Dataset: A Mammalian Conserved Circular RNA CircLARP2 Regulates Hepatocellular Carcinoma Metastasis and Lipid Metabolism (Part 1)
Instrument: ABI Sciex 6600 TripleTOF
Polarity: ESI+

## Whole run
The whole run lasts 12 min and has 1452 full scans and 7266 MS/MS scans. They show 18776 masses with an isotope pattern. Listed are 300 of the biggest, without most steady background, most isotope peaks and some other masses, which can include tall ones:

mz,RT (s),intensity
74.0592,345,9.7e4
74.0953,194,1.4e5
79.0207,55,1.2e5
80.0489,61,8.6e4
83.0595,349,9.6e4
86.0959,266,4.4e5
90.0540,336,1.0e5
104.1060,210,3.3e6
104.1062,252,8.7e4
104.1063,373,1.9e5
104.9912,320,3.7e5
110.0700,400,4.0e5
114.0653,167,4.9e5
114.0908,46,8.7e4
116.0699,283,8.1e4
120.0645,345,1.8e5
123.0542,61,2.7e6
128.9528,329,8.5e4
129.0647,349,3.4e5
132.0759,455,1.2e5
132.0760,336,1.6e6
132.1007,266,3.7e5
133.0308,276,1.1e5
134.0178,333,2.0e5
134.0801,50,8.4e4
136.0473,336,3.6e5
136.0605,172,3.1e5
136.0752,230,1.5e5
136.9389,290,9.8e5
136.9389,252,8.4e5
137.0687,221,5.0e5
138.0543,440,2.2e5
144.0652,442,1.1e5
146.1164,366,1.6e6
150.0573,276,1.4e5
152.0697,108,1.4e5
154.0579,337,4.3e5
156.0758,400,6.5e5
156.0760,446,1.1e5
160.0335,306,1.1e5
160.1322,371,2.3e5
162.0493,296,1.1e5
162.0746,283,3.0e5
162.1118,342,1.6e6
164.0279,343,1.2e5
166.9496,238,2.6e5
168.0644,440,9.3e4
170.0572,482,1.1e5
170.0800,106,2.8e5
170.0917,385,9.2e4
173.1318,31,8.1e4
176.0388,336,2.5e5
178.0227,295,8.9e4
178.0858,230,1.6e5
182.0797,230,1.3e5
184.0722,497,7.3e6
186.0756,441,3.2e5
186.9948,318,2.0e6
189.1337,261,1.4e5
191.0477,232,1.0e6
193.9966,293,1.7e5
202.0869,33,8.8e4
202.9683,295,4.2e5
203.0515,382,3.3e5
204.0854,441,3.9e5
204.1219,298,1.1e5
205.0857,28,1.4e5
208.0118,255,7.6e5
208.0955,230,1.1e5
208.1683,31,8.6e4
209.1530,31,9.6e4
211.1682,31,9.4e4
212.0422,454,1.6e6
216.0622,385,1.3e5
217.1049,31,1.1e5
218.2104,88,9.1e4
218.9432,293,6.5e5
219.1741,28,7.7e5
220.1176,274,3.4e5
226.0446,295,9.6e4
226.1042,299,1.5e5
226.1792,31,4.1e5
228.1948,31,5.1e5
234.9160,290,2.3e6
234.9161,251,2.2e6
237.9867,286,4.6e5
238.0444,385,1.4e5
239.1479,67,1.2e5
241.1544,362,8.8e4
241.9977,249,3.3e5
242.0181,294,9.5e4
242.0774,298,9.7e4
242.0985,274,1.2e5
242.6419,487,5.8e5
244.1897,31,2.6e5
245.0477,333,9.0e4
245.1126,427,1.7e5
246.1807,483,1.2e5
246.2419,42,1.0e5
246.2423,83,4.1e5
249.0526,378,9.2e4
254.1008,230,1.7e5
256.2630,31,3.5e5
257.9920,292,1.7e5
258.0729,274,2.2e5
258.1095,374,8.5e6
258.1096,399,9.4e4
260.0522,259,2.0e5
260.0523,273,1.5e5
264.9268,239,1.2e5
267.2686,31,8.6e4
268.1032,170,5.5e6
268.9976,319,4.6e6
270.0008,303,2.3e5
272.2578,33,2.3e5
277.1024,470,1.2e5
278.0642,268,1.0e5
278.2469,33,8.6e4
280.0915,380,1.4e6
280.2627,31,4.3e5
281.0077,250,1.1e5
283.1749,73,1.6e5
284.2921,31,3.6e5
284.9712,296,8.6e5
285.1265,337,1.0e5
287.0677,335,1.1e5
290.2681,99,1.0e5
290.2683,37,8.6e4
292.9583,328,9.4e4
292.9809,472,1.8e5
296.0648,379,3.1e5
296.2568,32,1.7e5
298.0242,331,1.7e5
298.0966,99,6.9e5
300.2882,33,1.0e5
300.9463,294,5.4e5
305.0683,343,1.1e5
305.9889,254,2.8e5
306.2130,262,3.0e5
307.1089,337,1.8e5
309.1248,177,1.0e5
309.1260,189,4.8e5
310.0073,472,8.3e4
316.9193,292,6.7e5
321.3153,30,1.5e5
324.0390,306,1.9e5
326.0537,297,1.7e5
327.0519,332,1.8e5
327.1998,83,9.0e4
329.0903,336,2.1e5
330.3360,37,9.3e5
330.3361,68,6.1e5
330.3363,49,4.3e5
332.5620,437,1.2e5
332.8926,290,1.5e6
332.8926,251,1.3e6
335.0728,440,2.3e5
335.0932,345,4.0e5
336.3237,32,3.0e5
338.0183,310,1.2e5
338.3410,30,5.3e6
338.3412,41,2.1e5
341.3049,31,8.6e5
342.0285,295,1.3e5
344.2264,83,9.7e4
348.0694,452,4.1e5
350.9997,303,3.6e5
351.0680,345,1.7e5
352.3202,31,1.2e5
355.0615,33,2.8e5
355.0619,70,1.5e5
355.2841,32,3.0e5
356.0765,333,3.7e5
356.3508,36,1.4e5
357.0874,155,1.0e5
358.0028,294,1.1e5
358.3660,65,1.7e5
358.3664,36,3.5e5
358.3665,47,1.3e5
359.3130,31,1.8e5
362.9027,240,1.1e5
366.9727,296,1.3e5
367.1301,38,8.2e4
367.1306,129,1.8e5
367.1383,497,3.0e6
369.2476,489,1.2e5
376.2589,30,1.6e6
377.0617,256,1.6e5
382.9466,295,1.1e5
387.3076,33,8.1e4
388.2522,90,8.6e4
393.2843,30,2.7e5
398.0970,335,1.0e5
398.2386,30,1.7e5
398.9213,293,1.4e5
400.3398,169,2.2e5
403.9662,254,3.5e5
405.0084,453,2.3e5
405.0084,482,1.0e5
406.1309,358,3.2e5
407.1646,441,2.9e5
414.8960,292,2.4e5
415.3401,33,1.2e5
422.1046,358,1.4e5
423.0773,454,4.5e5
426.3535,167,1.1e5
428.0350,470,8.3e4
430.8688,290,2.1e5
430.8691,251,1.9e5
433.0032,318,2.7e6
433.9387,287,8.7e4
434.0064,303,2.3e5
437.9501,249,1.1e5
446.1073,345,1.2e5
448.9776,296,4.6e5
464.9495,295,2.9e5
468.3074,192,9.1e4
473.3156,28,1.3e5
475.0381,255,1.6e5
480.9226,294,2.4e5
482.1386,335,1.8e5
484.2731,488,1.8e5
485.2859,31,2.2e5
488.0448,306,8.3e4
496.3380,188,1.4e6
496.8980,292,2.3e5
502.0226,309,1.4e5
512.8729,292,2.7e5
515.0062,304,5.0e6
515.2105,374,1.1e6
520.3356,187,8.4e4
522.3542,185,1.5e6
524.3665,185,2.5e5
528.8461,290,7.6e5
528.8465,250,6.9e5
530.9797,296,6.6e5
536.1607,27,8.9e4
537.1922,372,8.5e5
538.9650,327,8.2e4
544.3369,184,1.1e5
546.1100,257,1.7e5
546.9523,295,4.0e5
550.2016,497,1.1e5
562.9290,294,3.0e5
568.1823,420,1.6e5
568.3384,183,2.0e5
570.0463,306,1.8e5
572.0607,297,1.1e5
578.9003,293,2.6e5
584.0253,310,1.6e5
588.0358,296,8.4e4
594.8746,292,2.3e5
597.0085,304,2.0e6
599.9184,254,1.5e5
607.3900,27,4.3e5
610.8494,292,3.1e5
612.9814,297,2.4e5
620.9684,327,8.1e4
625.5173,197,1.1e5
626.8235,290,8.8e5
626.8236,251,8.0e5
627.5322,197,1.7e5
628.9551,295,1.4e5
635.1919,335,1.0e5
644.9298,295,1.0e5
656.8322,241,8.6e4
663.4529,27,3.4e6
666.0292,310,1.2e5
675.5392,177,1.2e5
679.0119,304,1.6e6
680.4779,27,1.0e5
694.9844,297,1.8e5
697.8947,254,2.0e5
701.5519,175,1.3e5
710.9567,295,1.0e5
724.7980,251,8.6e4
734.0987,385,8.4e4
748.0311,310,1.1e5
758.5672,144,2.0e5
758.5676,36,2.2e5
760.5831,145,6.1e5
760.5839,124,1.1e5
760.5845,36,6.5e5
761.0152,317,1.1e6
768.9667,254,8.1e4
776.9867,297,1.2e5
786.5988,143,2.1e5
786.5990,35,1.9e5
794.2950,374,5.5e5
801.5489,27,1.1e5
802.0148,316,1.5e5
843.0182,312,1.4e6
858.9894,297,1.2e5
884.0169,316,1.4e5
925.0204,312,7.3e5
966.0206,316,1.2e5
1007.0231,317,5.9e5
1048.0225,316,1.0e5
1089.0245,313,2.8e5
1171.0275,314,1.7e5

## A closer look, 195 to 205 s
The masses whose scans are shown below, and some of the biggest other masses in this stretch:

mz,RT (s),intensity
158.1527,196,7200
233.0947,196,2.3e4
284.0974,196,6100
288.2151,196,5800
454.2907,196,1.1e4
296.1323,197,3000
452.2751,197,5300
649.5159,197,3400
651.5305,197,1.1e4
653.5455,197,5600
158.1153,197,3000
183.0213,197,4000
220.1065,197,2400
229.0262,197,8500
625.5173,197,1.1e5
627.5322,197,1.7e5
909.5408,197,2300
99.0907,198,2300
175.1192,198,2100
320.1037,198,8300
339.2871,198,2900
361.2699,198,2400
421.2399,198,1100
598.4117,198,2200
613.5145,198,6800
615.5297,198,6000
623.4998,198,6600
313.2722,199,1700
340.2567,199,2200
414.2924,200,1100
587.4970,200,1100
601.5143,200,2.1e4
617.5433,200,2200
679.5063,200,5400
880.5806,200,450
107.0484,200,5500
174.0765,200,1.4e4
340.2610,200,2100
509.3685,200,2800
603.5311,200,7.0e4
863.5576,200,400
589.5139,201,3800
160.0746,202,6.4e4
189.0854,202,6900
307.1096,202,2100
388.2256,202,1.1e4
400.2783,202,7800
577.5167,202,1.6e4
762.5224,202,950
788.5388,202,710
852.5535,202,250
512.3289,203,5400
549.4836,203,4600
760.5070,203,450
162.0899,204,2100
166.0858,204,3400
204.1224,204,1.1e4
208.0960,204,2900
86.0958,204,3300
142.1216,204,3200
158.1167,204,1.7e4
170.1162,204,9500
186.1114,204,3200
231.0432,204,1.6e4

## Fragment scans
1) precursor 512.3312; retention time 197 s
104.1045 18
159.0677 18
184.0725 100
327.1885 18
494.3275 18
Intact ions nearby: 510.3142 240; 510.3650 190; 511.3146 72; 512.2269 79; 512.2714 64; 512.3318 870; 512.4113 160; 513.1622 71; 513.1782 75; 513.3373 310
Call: Best ion formula, uncertain: C24H51NO8P+. (p = 0.59). Class: Glycerophospholipids.
Ranked candidates for C24H51NO8P [M]+: CCCCCCCCCCCCCCCC(=O)OCC(COP(=O)(O)OCC[N+](C)(C)C)OO (10%); other (90%)
Peak assignments: 184.0725 = C5H15NO4P+; 494.3275 = C24H49NO7P+ (H2O lost)

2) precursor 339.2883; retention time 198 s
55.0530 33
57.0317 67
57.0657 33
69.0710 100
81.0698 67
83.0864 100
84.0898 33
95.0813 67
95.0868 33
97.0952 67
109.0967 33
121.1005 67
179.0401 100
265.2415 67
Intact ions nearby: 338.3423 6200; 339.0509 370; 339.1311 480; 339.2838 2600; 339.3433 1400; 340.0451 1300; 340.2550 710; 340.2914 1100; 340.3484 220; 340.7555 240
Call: Best ion formula, uncertain: C21H39O3+. Some main peaks are unassigned, so the spectrum may be mixed.

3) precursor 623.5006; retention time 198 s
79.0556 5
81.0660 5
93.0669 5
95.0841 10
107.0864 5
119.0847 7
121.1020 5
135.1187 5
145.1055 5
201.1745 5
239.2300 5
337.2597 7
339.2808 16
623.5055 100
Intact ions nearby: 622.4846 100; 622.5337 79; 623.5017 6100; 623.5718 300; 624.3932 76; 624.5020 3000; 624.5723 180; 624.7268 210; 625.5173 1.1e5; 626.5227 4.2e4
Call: Low-mass fragments fit 121.1020 C9H13+, 107.0864 C8H11+, 79.0556 C6H7+. Formula: undetermined. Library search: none.

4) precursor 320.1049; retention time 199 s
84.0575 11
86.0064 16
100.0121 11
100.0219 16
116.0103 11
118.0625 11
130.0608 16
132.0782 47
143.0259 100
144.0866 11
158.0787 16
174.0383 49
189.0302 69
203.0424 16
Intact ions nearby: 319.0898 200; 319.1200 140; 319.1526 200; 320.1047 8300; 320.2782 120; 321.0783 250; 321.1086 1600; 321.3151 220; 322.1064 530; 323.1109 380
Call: C15H18N3O3S+; most likely C15H17N3O3S as [M+H]+. No structure assigned. (p = 0.83). Class: Carboxylic acids and derivatives.
Ranked candidates for C15H17N3O3S [M+H]+: O=C(O)CNC(=O)C1CSC(Cc2c[nH]c3ccccc23)N1 (in silico) (22%); other (78%)
Peak assignments: 86.0064 = C3H4NS+; 100.0219 = C4H6NS+; 130.0608 = C4H8N3O2+; 143.0259 = C5H7N2OS+; 174.0383 = C10H8NS+; 189.0302 = C9H5N2O3+

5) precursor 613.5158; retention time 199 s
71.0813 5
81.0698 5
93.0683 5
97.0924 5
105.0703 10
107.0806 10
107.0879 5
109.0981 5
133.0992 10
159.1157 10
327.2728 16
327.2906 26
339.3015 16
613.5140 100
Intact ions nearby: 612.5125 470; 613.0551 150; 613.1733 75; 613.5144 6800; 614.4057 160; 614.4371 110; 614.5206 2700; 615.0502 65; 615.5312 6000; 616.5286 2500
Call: Best ion formula, uncertain: C40H69O4+.

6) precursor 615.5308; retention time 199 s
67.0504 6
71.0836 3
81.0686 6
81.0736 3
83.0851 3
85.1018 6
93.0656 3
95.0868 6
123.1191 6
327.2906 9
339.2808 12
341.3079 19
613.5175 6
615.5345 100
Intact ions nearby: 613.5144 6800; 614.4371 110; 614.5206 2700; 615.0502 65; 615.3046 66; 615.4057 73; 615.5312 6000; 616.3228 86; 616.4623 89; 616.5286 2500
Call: Low-mass fragments fit 95.0868 C7H11+, 85.1018 C6H13+, 83.0851 C6H11+. Formula: undetermined. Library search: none.

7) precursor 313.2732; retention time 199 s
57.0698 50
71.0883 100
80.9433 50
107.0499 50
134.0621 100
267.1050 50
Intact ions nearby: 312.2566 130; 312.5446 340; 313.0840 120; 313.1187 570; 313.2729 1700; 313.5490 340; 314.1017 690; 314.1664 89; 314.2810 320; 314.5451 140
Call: Best ion formula, uncertain: C19H37O3+. This scan alone may not settle the call. Some main peaks are unassigned, so the spectrum may be mixed.

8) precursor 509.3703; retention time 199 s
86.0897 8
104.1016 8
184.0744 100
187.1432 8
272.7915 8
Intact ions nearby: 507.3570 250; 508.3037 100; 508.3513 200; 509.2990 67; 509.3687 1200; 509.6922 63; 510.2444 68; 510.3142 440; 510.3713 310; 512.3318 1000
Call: Probably SM 20:0;O2, C25H53N2O6P, as [M+H]+. (p = 0.71).
Peak assignments: 187.1432 = C9H19N2O2+

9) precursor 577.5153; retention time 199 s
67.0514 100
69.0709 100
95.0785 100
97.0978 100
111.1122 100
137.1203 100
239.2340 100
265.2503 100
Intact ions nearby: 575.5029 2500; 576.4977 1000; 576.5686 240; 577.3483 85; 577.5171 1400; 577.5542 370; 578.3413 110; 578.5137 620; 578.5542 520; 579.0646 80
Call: The ion is C37H69O4+. This scan alone may not settle the call.

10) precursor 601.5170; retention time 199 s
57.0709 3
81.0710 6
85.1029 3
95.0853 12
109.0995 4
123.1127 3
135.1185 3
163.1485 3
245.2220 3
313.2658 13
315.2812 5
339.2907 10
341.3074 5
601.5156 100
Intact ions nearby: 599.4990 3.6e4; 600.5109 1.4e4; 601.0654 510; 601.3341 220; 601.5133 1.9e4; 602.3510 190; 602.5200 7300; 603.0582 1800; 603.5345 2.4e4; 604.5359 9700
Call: Best ion formula, uncertain: C39H69O4+. This spectrum alone may not be enough to confirm it.

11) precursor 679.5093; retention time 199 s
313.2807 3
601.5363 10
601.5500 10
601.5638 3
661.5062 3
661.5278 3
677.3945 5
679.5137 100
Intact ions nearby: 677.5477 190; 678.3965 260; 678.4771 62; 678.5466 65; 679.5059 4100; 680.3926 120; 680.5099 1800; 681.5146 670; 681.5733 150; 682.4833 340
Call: Reads as inorganic or metal-containing ion. (p = 0.65)

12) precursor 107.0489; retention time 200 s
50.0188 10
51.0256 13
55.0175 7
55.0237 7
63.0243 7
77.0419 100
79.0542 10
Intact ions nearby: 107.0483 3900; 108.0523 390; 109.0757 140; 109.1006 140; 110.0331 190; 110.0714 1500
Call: Best ion formula, uncertain: C7H7O+. Possibly formed in the source.

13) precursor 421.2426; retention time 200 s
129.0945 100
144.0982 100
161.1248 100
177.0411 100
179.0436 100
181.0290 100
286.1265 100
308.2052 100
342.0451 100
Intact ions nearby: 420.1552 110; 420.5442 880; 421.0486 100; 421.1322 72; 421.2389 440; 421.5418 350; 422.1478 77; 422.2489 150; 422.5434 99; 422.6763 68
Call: C21H33N4O5+; most likely C21H32N4O5 as [M+H]+. No structure assigned. (p = 0.93) Class: Polypeptides. This scan alone may not settle the call. The spectrum may be mixed.
Ranked candidates for C21H32N4O5 [M+H]+: COC(=O)C(CCCCN)NC(=O)C(Cc1ccccc1)NC(=O)C(C)NC(C)=O (in silico) (19%); other (81%)
Peak assignments: 177.0411 = C7H5N4O2+; 179.0436 = C8H7N2O3+

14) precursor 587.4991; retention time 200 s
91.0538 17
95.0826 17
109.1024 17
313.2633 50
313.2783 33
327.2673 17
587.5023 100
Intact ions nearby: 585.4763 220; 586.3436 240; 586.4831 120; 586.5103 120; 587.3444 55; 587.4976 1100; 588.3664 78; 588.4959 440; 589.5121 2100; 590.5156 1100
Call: Best ion formula, uncertain: C38H67O4+. This scan alone may not settle the call.

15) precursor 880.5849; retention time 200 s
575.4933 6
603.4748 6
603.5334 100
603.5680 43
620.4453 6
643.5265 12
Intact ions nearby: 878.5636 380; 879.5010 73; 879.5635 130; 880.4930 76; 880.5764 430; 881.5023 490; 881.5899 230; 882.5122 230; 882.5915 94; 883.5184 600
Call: Fragments are those of a phosphatidylinositol. Mass fits PI 36:2, C45H83O13P, as [M+NH4]+.
Peak assignments: 603.4748 = C34H68O6P+; 603.5334 = C39H71O4+

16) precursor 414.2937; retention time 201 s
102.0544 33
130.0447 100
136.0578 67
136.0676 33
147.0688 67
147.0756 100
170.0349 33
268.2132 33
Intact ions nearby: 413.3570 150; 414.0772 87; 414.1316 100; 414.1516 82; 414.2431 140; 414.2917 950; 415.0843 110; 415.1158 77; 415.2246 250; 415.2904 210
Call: C21H40N3O5+; most likely C21H39N3O5 as [M+H]+. No structure assigned. (p = 0.88). Class: Carboxylic acids and derivatives. This scan alone may not settle the call.
Ranked candidates for C21H39N3O5 [M+H]+: CCCCCCCCCCCCCC(=O)NC(CCC(N)=O)C(=O)NCC(=O)O (in silico) (7%); CCCCCCCCCCCCCC(=O)NCC(=O)NC(CCC(N)=O)C(=O)O (in silico) (7%); other (86%)
Peak assignments: 102.0544 = C4H8NO2+; 147.0756 = C5H11N2O3+

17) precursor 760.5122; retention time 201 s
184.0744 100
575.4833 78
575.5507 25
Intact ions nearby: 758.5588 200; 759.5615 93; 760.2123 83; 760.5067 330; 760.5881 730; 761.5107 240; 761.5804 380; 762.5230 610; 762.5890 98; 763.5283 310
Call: C40H75NO10P+; most likely C40H74NO10P as [M+H]+. No structure assigned. (p = 0.81) The spectrum may be mixed.

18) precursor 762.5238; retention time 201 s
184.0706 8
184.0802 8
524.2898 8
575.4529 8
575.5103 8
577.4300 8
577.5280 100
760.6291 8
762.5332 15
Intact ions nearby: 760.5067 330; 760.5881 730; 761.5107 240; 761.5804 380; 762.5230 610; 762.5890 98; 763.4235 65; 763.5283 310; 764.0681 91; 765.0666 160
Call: Best ion formula, uncertain: C40H77NO10P+. (p = 0.72).
Peak assignments: 184.0802 = C5H14NO6+; 577.5280 = C34H74O4P+; 762.5332 = precursor

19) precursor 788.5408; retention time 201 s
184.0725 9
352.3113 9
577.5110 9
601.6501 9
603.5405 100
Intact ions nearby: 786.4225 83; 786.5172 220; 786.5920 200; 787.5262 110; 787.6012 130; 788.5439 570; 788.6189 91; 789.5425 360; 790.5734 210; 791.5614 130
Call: [M+H]+ of PS 36:2, C42H78NO10P (rule-based lipid annotation).

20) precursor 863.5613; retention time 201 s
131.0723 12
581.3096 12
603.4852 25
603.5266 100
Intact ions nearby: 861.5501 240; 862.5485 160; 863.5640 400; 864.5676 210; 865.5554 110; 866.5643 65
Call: Elutes with scan 15, and together they fit one molecule, C45H83O13P, as [M+NH4]+ there and [M+H]+ here. So this ion is probably C45H84O13P+.
Peak assignments: 581.3096 = C27H50O11P+

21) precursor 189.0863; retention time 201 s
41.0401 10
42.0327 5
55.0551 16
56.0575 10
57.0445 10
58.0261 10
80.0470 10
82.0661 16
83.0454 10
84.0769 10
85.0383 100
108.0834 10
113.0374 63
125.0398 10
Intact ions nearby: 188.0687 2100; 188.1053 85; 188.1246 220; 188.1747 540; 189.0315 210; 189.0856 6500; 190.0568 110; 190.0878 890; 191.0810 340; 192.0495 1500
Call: Best ion formula, uncertain: C7H13N2O4+.

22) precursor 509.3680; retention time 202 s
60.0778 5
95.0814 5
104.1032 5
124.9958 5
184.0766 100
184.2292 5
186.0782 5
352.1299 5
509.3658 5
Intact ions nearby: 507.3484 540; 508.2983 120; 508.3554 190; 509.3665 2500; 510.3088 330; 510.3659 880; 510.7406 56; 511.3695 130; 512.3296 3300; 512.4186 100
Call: C25H54N2O6P+; most likely C25H53N2O6P as [M+H]+. No structure assigned. (p = 0.76).
Ranked candidates for C25H53N2O6P [M+H]+: CCCCCCCCCCCCCCCC(=O)NCC(COP(=O)([O-])OCC[N+](C)(C)C)OC (6%); other (94%)
Peak assignments: 184.0766 = C12H10NO+; 509.3658 = precursor

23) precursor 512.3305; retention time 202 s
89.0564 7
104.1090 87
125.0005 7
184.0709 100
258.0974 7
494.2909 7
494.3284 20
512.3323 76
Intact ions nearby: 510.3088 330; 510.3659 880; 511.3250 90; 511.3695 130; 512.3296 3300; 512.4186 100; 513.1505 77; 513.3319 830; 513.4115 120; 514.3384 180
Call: The ion is C24H51NO8P+. This scan alone may not settle the call.

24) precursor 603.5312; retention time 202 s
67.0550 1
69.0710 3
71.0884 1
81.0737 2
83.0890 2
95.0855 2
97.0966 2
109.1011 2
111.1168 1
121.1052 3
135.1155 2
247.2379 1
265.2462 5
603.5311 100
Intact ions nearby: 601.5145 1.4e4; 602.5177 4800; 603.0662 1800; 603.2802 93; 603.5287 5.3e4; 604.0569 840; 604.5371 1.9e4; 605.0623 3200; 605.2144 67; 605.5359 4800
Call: Best ion formula, uncertain: C39H71O4+.

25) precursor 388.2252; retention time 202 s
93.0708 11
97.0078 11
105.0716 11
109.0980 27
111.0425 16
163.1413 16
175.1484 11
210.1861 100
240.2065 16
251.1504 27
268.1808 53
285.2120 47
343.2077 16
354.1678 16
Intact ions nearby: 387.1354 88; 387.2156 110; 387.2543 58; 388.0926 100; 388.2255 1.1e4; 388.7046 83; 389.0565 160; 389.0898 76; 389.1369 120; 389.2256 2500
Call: Formula candidates: C18H34N3O4S+, score 0.61. The first would be C18H33N3O4S as [M+H]+. Under C18H34N3O4S+: assigned ions: 343.2077 C17H31N2O3S+, 268.1808 C17H22N3+, 240.2065 C13H26N3O+, 210.1861 C13H24NO+, 175.1484 C13H19+, 105.0716 C5H13S+, 93.0708 C7H9+. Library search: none.

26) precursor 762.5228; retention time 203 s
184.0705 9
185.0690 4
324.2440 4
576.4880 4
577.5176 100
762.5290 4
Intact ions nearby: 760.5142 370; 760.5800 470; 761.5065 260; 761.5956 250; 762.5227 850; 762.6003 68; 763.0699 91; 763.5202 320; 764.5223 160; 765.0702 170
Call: phosphatidylserine; PS 34:1; C40H76NO10P; [M+H]+. Sum composition; the individual chains are not resolved.
Peak assignments: 577.5176 = C37H69O4+; 762.5290 = precursor

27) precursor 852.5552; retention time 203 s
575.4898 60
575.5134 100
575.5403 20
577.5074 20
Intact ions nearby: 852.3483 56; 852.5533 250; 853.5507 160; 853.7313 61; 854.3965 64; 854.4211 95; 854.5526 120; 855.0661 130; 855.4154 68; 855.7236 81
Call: Tentatively the lipid PI 34:2 (C43H79O13P, [M+NH4]+). This scan alone may not settle the call. (p = 0.69).
Peak assignments: 575.5403 = C38H71O3+

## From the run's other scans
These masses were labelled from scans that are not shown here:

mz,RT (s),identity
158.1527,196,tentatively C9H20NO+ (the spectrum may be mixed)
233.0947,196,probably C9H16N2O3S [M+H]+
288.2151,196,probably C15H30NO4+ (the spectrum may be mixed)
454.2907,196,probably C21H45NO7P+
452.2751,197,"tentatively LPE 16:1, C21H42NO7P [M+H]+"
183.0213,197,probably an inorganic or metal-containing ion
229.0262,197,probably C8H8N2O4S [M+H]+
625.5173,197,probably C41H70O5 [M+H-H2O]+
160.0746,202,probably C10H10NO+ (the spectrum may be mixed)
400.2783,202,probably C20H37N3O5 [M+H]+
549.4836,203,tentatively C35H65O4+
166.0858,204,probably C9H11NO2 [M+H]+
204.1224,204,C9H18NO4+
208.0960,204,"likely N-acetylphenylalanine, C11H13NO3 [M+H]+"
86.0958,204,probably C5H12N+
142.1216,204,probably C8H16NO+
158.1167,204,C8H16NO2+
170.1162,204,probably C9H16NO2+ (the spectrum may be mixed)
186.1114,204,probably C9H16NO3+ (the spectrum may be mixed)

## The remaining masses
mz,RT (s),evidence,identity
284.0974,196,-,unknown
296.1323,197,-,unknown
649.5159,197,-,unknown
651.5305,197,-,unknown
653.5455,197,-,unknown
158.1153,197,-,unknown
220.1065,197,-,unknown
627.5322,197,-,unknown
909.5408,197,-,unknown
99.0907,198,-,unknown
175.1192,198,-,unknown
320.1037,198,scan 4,probably C15H17N3O3S [M+H]+
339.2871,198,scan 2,tentatively C21H39O3+ (the spectrum may be mixed)
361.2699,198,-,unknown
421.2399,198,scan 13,probably C21H32N4O5 [M+H]+ (the spectrum may be mixed)
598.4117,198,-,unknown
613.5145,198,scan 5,tentatively C40H69O4+
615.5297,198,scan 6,unknown
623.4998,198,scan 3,unknown
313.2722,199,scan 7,tentatively C19H37O3+ (the spectrum may be mixed)
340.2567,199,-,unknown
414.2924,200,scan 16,probably C21H39N3O5 [M+H]+
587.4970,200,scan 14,tentatively C38H67O4+
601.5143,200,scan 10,tentatively C39H69O4+
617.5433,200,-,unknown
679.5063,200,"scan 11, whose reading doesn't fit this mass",unknown
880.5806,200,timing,probably [M+NH4]+ of the molecule that gives 863.5576 (C45H83O13P)
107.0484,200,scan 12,tentatively C7H7O+
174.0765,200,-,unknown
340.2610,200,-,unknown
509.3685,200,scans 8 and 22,"likely SM 20:0;O2, C25H53N2O6P [M+H]+"
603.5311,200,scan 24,tentatively C39H71O4+
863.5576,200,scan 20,probably C45H83O13P [M+H]+
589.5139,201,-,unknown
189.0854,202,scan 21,tentatively C7H13N2O4+
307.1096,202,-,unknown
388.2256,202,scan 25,unknown
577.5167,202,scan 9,probably C37H69O4+
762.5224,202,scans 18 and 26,"PS 34:1, C40H76NO10P [M+H]+"
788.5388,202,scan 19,"PS 36:2, C42H78NO10P [M+H]+"
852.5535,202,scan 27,"tentatively PI 34:2, C43H79O13P [M+NH4]+"
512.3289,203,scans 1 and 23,tentatively C24H51NO8P+
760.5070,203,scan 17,probably C40H74NO10P [M+H]+ (the spectrum may be mixed)
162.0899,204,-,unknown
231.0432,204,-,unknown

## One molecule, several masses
- At 200 s, 2 masses probably come from one molecule, C45H83O13P: 863.5576 [M+H]+ and 880.5806 [M+NH4]+.